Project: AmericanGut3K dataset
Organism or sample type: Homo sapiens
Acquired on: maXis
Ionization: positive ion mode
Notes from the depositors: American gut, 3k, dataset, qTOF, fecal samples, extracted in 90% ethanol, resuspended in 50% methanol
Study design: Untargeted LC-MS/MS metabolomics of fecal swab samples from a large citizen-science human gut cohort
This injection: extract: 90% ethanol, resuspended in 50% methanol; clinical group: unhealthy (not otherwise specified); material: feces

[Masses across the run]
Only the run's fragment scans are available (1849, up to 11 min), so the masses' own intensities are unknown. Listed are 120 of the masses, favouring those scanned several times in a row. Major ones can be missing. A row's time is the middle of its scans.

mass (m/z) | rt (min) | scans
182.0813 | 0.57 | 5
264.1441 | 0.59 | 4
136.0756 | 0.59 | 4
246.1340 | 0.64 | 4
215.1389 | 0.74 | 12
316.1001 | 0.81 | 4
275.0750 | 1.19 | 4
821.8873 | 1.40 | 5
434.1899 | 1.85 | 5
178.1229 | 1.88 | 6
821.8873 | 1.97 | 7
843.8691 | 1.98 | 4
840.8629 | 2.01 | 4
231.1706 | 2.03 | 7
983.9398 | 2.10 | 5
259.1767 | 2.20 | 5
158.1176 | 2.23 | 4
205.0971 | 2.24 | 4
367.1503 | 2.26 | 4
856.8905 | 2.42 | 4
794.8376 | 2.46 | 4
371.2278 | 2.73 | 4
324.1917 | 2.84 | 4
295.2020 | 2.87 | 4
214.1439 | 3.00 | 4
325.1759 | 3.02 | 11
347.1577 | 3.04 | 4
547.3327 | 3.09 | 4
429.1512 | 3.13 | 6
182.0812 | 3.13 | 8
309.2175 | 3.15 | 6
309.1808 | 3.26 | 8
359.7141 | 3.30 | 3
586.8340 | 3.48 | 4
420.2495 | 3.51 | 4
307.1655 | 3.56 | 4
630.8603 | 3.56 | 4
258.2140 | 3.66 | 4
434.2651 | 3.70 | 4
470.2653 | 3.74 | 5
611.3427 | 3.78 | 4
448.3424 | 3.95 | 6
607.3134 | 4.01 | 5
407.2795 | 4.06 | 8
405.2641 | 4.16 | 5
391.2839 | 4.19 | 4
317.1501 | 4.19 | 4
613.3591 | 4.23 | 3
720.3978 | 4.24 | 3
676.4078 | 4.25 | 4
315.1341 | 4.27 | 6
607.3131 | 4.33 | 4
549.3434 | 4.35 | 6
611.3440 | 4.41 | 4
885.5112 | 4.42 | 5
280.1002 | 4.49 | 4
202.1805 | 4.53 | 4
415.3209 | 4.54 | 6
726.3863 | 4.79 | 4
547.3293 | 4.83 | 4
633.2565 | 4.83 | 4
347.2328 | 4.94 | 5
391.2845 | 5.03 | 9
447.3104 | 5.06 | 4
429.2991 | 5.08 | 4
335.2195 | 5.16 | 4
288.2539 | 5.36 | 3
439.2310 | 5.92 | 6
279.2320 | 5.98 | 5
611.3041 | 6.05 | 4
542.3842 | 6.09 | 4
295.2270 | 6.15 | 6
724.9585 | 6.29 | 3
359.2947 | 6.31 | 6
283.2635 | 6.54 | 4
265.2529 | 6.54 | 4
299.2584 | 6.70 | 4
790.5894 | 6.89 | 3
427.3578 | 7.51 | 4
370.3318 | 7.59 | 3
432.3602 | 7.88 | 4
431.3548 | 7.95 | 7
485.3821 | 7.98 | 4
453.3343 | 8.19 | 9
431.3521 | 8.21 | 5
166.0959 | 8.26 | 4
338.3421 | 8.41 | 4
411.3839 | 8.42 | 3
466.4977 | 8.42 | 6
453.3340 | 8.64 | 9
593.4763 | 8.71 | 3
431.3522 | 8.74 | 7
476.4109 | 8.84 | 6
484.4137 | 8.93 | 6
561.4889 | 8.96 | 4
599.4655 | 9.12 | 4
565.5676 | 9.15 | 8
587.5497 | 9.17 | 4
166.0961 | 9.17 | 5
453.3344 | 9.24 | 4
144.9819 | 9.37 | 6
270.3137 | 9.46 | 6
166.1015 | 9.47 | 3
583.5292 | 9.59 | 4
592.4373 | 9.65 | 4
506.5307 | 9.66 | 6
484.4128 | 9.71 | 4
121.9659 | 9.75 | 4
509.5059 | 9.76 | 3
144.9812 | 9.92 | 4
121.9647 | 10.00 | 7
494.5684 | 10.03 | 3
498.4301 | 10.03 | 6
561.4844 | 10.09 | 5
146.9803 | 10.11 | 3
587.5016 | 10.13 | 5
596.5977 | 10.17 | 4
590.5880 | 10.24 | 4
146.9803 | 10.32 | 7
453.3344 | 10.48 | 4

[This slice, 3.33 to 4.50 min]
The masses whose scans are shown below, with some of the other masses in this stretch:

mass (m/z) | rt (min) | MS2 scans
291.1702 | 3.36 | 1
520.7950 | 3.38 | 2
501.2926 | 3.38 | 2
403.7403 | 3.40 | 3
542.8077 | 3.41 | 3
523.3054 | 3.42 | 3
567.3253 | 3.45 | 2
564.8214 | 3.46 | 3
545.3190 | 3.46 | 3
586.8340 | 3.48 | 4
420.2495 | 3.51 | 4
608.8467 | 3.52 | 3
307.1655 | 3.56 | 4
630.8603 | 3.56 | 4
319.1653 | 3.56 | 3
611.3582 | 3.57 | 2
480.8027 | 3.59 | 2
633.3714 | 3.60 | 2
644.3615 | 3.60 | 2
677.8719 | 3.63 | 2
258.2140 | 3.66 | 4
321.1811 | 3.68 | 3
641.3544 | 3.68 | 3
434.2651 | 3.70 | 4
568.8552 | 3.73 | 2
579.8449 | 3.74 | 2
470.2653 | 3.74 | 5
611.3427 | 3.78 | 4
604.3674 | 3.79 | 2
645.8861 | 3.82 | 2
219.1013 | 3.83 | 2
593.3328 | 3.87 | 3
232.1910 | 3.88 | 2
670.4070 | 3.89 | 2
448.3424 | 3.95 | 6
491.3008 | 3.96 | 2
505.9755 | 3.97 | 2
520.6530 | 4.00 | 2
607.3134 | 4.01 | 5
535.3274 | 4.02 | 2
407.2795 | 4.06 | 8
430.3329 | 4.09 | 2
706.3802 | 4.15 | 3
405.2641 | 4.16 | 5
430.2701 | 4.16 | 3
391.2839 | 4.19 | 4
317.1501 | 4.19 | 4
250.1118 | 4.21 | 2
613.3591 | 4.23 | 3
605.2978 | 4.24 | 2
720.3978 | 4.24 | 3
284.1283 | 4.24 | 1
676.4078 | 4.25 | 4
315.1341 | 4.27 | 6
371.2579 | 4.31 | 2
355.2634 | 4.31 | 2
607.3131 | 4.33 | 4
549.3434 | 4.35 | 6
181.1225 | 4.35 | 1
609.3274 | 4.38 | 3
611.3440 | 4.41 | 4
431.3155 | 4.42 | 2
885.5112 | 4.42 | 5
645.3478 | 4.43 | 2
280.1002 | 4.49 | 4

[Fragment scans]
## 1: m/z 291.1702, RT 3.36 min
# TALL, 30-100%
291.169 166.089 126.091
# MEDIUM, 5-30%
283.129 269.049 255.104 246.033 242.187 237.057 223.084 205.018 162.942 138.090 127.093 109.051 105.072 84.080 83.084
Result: Likely formula C16H22N2O3 ([M+H]+, ion C16H23N2O3+). Estimated probability 0.86.
Annotated peaks:
84.080 C5H10N+
126.091 C7H12NO+
138.090 C8H12NO+
291.169 C16H23N2O3+ (precursor)

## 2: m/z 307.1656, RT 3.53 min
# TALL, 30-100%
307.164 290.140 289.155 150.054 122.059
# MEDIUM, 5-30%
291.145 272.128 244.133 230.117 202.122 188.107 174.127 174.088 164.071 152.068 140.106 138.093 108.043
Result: The ion is C16H23N2O4+. Estimated probability 0.94.
Annotated peaks:
108.043 C6H6NO+
122.059 C7H8NO+
140.106 C8H14NO+
150.054 C8H8NO2+
164.071 C9H10NO2+
174.127 C12H16N+
188.107 C12H14NO+
202.122 C13H16NO+
230.117 C14H16NO2+
244.133 C15H18NO2+
272.128 C16H18NO3+
289.155 C16H21N2O3+

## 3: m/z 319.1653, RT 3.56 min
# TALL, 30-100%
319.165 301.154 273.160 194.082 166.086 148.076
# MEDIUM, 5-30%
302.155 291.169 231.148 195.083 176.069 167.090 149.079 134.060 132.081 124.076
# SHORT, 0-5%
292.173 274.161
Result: Likely formula C17H22N2O4 ([M+H]+, ion C17H23N2O4+). Estimated probability 0.96.
Annotated peaks:
124.076 C7H10NO+
132.081 C9H10N+
134.060 C8H8NO+
148.076 C9H10NO+
166.086 C9H12NO2+
176.069 C10H10NO2+
194.082 C10H12NO3+
231.148 C14H19N2O+
273.160 C16H21N2O2+
291.169 C16H23N2O3+
301.154 C17H21N2O3+
319.165 C17H23N2O4+ (precursor)

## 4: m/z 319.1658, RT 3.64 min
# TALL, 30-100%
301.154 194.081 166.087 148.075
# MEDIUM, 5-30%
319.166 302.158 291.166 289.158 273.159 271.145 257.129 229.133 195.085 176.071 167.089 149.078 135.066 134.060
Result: Likely formula C17H22N2O4 ([M+H]+, ion C17H23N2O4+). Estimated probability 0.93.
Annotated peaks:
134.060 C8H8NO+
148.075 C9H10NO+
176.071 C10H10NO2+
194.081 C10H12NO3+
229.133 C14H17N2O+
257.129 C15H17N2O2+
273.159 C16H21N2O2+
301.154 C17H21N2O3+
319.166 C17H23N2O4+ (precursor)

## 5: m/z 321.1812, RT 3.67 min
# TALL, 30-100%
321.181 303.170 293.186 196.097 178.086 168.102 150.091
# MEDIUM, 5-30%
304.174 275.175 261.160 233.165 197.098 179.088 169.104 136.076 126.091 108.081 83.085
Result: The ion is C17H25N2O4+. Estimated probability 1.00.
Annotated peaks:
83.085 C6H11+
108.081 C7H10N+
126.091 C7H12NO+
136.076 C8H10NO+
150.091 C9H12NO+
168.102 C9H14NO2+
178.086 C10H12NO2+
196.097 C10H14NO3+
233.165 C14H21N2O+
261.160 C15H21N2O2+
275.175 C16H23N2O2+
293.186 C16H25N2O3+
303.170 C17H23N2O3+
321.181 C17H25N2O4+ (precursor)

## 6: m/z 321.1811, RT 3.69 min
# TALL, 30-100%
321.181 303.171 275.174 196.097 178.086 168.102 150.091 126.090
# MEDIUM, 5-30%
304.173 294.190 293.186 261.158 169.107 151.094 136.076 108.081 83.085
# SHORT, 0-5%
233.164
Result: The ion is C17H25N2O4+. Estimated probability 1.00.
Annotated peaks:
83.085 C6H11+
108.081 C7H10N+
126.090 C7H12NO+
136.076 C8H10NO+
150.091 C9H12NO+
168.102 C9H14NO2+
178.086 C10H12NO2+
196.097 C10H14NO3+
233.164 C14H21N2O+
275.174 C16H23N2O2+
293.186 C16H25N2O3+
303.171 C17H23N2O3+
321.181 C17H25N2O4+ (precursor)

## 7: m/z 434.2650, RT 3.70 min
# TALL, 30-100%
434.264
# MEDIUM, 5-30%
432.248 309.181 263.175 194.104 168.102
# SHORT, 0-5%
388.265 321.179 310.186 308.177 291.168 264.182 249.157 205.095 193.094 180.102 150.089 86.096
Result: The ion is C23H36N3O5+. Estimated probability 0.94.
Annotated peaks:
86.096 C5H12N+
168.102 C9H14NO2+
180.102 C10H14NO2+
194.104 C10H14N2O2+•
263.175 C15H23N2O2+
264.182 C15H24N2O2+•
308.177 C21H24O2+•
309.181 C16H25N2O4+
321.179 C17H25N2O4+
434.264 C23H36N3O5+ (precursor)

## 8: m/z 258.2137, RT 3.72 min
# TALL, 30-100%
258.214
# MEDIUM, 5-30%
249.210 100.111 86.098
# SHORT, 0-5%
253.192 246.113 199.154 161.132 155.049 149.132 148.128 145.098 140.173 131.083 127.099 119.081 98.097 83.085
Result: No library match. Formula: undetermined.

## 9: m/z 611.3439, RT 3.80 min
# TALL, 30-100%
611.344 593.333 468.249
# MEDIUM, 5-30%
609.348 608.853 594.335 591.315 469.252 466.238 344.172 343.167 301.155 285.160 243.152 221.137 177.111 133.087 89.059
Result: Likely formula C33H46N4O7 ([M+H]+, ion C33H47N4O7+). Estimated probability 0.91.
Annotated peaks:
285.160 C17H21N2O2+
301.155 C17H21N2O3+
343.167 C22H21N3O+•
344.172 C19H24N2O4+•
466.238 C31H32NO3+
468.249 C26H34N3O5+
593.333 C33H45N4O6+
611.344 C33H47N4O7+ (precursor)

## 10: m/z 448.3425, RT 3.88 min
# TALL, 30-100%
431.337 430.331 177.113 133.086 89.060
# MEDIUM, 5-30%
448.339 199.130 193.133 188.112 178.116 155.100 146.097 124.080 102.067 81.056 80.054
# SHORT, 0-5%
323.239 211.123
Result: The ion is C27H46NO4+. Estimated probability 0.91.
Annotated peaks:
146.097 C10H12N+
430.331 C27H44NO3+
448.339 C27H46NO4+ (precursor)

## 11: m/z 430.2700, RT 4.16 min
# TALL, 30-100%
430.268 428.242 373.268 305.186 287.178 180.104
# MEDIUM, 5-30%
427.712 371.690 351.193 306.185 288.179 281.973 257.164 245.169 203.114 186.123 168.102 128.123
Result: Best ion formula, uncertain: C24H36N3O4+.

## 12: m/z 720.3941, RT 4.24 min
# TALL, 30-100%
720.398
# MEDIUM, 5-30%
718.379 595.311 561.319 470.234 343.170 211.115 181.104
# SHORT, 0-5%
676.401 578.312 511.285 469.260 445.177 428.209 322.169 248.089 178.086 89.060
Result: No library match. Formula: undetermined. Losses from the precursor: CO2 to 676.401. Low-mass fragments fit 89.060 C4H9O2+.

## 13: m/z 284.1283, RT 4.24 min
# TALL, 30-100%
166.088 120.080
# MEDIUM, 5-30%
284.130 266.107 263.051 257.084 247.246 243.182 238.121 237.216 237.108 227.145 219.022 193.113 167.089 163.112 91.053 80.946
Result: Best ion formula, uncertain: C17H18NO3+. A better scan would help confirm this.

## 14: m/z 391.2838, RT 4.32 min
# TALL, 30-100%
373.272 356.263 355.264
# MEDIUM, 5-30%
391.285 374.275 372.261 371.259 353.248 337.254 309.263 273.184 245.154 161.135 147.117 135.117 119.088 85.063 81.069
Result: [M+H]+ of C24H38O4; a weak lead is 3a,7k-chenodeoxy-cholic-acid, CC(CCC(=O)O)C1CCC2C3C(=O)CC4CC(O)CCC4(C)C3CCC12C or something close to it. Estimated probability 0.65.
Annotated peaks:
81.069 C6H9+
135.117 C10H15+
147.117 C11H15+
245.154 C16H21O2+
273.184 C18H25O2+
355.264 C24H35O2+
373.272 C24H37O3+
391.285 C24H39O4+ (precursor)
Ranked candidates:
3a,7k-chenodeoxy-cholic-acid, CC(CCC(=O)O)C1CCC2C3C(=O)CC4CC(O)CCC4(C)C3CCC12C as [M+H]+ 0.29
3beta-Hydroxy-11-oxo-5beta-cholan-24-oic Acid, CC(CCC(=O)O)C1CCC2C3CCC4CC(O)CCC4(C)C3C(=O)CC12C as [M+H]+ 0.09
CC(CCC(=O)O)C1CCC2C3CC(=O)C4CC(O)CCC4(C)C3CCC12C as [M+H]+ 0.08
6a,12a-Dihydroxylithocholic acid, CC(CCC(=O)O)C1CCC2C3CC(O)C4CC(O)CCC4(C)C3CC(O)C12C as [M+H-H2O]+ 0.05
CC(CCC(=O)O)C1CCC2C3CCC4CCCCC4(C)C3C(=O)C(O)C12C as [M+H]+ 0.03
none of these 0.46

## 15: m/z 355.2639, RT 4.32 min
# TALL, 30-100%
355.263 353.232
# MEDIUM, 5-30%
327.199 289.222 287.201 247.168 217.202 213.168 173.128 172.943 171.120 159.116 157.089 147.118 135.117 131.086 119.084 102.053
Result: The ion is C24H35O2+. A better scan would help confirm this.

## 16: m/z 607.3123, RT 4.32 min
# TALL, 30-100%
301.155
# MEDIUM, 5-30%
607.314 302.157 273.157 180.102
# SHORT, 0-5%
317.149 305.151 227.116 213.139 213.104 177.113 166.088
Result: Best ion formula, uncertain: C33H43N4O7+. Estimated probability 0.81.
Annotated peaks:
180.102 C10H14NO2+
301.155 C17H21N2O3+
607.314 C33H43N4O7+ (precursor)

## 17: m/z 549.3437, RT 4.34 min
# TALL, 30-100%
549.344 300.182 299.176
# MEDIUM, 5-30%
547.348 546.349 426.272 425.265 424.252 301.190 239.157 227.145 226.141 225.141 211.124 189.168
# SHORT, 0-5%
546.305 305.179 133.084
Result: Likely formula C32H44N4O4 ([M+H]+, ion C32H45N4O4+). Estimated probability 0.84. Likely class: Tetrapyrroles and derivatives. A better scan would help confirm this.
Annotated peaks:
299.176 C18H23N2O2+
300.182 C18H24N2O2+•
301.190 C18H25N2O2+
424.252 C29H32N2O+•
425.265 C25H35N3O3+•
549.344 C32H45N4O4+ (precursor)

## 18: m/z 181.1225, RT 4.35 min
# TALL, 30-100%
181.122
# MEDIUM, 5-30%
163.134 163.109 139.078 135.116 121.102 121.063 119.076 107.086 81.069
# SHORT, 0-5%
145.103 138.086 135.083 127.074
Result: Likely formula C11H16O2 ([M+H]+, ion C11H17O2+).

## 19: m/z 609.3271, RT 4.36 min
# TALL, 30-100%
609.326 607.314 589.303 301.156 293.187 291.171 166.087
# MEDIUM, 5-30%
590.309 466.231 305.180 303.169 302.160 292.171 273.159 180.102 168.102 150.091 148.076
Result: Likely formula C33H44N4O7 ([M+H]+, ion C33H45N4O7+). A better scan would help confirm this. Estimated probability 0.74.
Annotated peaks:
148.076 C9H10NO+
150.091 C9H12NO+
168.102 C9H14NO2+
180.102 C10H14NO2+
273.159 C16H21N2O2+
291.171 C19H21N3+•
293.187 C19H23N3+•
301.156 C20H19N3+•
303.169 C17H23N2O3+
466.231 C26H32N3O5+
590.309 C33H42N4O6+•
609.326 C33H45N4O7+ (precursor)
Ranked candidates for C33H44N4O7 [M+H]+:
CCC1=C(C)C(Cc2[nH]c(Cc3[nH]c(CC4NC(=O)C(C)=C4CCO)c(C)c3CCC(=O)O)c(CCC(=O)O)c2C)NC1=O 0.22
CC=C1C(=O)NC(Cc2[nH]c(Cc3[nH]c(=CC4NC(=O)C(C)C4CC)c(=CO)c3CCC(=O)O)c(CCC(=O)O)c2C)C1C 0.03
CCC1C(=O)NC(Cc2[nH]c(Cc3[nH]c(C=C4NC(=O)C(C)C4CC)c(C)c3CCC(=O)O)c(CCC(=O)O)c2C)C1=CO 0.03
none of these 0.72

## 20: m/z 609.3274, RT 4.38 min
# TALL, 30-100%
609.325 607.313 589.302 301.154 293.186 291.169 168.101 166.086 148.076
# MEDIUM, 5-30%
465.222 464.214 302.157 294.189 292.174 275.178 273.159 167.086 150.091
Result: Likely formula C33H44N4O7 ([M+H]+, ion C33H45N4O7+). Estimated probability 0.83.
Annotated peaks:
148.076 C9H10NO+
150.091 C9H12NO+
166.086 C9H12NO2+
168.101 C9H14NO2+
273.159 C16H21N2O2+
275.178 C21H23+
291.169 C16H23N2O3+
293.186 C16H25N2O3+
301.154 C17H21N2O3+
609.325 C33H45N4O7+ (precursor)

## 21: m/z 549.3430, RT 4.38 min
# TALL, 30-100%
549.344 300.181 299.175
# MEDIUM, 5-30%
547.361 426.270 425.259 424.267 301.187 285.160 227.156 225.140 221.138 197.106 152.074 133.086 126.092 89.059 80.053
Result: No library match. Formula: undetermined. Low-mass fragments fit 133.086 C6H13O3+, 126.092 C7H12NO+, 89.059 C4H9O2+.

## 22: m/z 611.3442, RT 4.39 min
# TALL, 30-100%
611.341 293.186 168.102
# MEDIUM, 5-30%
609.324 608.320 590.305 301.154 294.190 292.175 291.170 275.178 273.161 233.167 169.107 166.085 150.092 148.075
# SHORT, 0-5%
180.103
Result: Likely formula C33H46N4O7 ([M+H]+, ion C33H47N4O7+). Estimated probability 0.81.
Annotated peaks:
148.075 C9H10NO+
150.092 C9H12NO+
166.085 C9H12NO2+
168.102 C9H14NO2+
275.178 C21H23+
291.170 C16H23N2O3+
293.186 C16H25N2O3+
301.154 C17H21N2O3+
611.341 C33H47N4O7+ (precursor)

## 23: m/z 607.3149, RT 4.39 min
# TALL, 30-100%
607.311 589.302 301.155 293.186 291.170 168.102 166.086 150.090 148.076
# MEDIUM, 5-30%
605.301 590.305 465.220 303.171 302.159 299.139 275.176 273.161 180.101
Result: Likely formula C33H42N4O7 ([M+H]+, ion C33H43N4O7+). Estimated probability 0.71.
Annotated peaks:
148.076 C9H10NO+
150.090 C7H10N4+•
166.086 C9H12NO2+
168.102 C9H14NO2+
180.101 C10H14NO2+
275.176 C16H23N2O2+
291.170 C16H23N2O3+
293.186 C16H25N2O3+
299.139 C17H19N2O3+
301.155 C17H21N2O3+
303.171 C17H23N2O3+
589.302 C33H41N4O6+
607.311 C33H43N4O7+ (precursor)

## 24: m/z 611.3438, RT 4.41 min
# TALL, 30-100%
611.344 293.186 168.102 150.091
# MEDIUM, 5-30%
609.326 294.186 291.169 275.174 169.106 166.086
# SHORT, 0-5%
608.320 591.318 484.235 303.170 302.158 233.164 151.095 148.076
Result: Likely formula C33H46N4O7 ([M+H]+, ion C33H47N4O7+). Estimated probability 0.82.
Annotated peaks:
150.091 C9H12NO+
166.086 C9H12NO2+
168.102 C9H14NO2+
275.174 C16H23N2O2+
291.169 C16H23N2O3+
293.186 C16H25N2O3+
294.186 C20H24NO+
611.344 C33H47N4O7+ (precursor)

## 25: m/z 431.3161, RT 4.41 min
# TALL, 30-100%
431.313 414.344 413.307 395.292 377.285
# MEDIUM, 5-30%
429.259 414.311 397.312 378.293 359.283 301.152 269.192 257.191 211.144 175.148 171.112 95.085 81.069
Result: Best ion formula, uncertain: C27H43O4+.

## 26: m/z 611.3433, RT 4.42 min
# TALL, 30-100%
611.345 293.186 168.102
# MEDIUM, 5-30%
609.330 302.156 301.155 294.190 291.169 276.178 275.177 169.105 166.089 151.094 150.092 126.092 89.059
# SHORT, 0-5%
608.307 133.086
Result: Likely formula C33H46N4O7 ([M+H]+, ion C33H47N4O7+). A better scan would help confirm this. Estimated probability 0.79.
Annotated peaks:
126.092 C7H12NO+
150.092 C9H12NO+
168.102 C9H14NO2+
291.169 C16H23N2O3+
293.186 C16H25N2O3+
301.155 C17H21N2O3+
611.345 C33H47N4O7+ (precursor)

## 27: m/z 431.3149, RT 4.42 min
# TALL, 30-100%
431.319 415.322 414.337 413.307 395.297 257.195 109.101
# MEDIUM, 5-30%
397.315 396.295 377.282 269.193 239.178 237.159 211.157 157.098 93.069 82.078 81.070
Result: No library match. Formula: undetermined. Losses from the precursor: 3 H2O to 377.282. Low-mass fragments fit 109.101 C8H13+, 81.070 C6H9+.

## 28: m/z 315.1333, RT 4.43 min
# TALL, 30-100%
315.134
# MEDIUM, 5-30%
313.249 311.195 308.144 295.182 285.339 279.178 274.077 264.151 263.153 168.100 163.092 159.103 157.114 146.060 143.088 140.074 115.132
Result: Best ion formula, uncertain: C17H19N2O4+. A better scan would help confirm this.

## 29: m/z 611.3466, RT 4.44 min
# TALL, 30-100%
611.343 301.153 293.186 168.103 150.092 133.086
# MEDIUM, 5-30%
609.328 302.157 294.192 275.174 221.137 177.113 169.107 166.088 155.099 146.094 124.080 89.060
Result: Best ion formula, uncertain: C33H47N4O7+. A better scan would help confirm this. Estimated probability 0.71.
Annotated peaks:
150.092 C9H12NO+
275.174 C16H23N2O2+
293.186 C16H25N2O3+
301.153 C17H21N2O3+
611.343 C33H47N4O7+ (precursor)

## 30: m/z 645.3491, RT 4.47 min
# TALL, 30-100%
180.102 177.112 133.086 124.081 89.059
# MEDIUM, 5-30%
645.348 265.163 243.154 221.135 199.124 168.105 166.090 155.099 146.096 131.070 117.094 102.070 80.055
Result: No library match. Formula: undetermined. Low-mass fragments fit 146.096 C10H12N+, 133.086 C6H13O3+, 89.059 C4H9O2+.

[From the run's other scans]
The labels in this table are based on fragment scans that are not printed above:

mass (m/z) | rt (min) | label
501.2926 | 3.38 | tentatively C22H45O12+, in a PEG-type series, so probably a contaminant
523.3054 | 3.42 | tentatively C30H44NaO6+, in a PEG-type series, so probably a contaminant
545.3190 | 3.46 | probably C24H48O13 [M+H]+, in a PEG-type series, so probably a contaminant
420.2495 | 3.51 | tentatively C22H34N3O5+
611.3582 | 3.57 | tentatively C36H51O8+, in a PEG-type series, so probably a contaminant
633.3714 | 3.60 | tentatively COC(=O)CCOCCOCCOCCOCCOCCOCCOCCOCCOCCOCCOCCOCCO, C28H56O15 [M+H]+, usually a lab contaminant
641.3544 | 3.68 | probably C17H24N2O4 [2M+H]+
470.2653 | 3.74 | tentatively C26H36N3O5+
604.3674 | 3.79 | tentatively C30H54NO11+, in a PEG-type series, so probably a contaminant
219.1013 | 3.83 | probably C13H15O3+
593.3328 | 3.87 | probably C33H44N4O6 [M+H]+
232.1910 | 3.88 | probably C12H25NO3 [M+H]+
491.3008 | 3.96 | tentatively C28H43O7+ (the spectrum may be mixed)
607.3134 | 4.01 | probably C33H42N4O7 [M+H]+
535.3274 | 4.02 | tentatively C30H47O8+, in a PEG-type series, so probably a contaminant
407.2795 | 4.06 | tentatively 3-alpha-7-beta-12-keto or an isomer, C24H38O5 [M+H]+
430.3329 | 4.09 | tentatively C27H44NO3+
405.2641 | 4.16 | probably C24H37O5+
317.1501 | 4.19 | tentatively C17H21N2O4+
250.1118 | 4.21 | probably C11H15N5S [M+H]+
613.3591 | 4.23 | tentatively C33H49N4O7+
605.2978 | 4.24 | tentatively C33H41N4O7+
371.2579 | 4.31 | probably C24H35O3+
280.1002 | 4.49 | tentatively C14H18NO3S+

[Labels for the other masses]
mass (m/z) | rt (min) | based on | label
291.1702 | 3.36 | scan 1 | probably C16H22N2O3 [M+H]+
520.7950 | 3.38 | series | probably an ethoxylated polymer, one of a series with steps of C2H4O
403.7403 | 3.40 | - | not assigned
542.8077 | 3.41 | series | probably an ethoxylated polymer, one of a series with steps of C2H4O
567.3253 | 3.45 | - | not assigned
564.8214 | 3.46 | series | probably an ethoxylated polymer, one of a series with steps of C2H4O
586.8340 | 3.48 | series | probably an ethoxylated polymer, one of a series with steps of C2H4O
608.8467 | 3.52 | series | probably an ethoxylated polymer, one of a series with steps of C2H4O
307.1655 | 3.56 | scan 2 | C16H23N2O4+
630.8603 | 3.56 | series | probably an ethoxylated polymer, one of a series with steps of C2H4O
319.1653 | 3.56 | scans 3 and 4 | probably C17H22N2O4 [M+H]+
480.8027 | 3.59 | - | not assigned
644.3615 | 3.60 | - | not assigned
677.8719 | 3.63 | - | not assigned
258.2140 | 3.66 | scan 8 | not assigned
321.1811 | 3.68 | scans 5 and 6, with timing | probably [M+H]+ of the molecule that gives 641.3544 (C17H24N2O4)
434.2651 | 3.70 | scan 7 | C23H36N3O5+
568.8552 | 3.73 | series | probably an ethoxylated polymer, one of a series with steps of C2H4O
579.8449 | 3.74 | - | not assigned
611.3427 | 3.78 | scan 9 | probably C33H46N4O7 [M+H]+
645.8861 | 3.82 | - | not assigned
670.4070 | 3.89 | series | probably an ethoxylated polymer, one of a series with steps of C2H4O
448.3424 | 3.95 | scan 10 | C27H46NO4+
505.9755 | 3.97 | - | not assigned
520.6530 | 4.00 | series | probably an ethoxylated polymer, one of a series with steps of C2H4O
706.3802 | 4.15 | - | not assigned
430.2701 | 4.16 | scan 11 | tentatively C24H36N3O4+
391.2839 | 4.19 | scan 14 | tentatively 3a,7k-chenodeoxy-cholic-acid or an isomer, C24H38O4 [M+H]+
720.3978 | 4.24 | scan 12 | not assigned
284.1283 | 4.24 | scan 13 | tentatively C17H18NO3+
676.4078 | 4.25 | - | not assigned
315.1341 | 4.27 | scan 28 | tentatively C17H19N2O4+
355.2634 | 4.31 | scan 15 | probably C24H35O2+
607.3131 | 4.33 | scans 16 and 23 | probably C33H42N4O7 [M+H]+
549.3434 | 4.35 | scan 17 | probably C32H44N4O4 [M+H]+
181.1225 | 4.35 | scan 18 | probably C11H16O2 [M+H]+
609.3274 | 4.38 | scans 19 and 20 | probably C33H44N4O7 [M+H]+
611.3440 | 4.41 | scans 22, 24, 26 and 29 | probably C33H46N4O7 [M+H]+
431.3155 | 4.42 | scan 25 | tentatively C27H43O4+
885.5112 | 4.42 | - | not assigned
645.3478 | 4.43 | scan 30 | not assigned

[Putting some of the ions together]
- At 3.68 min, 2 masses probably come from one molecule, C17H24N2O4: 641.3544 [2M+H]+ and 321.1811 [M+H]+.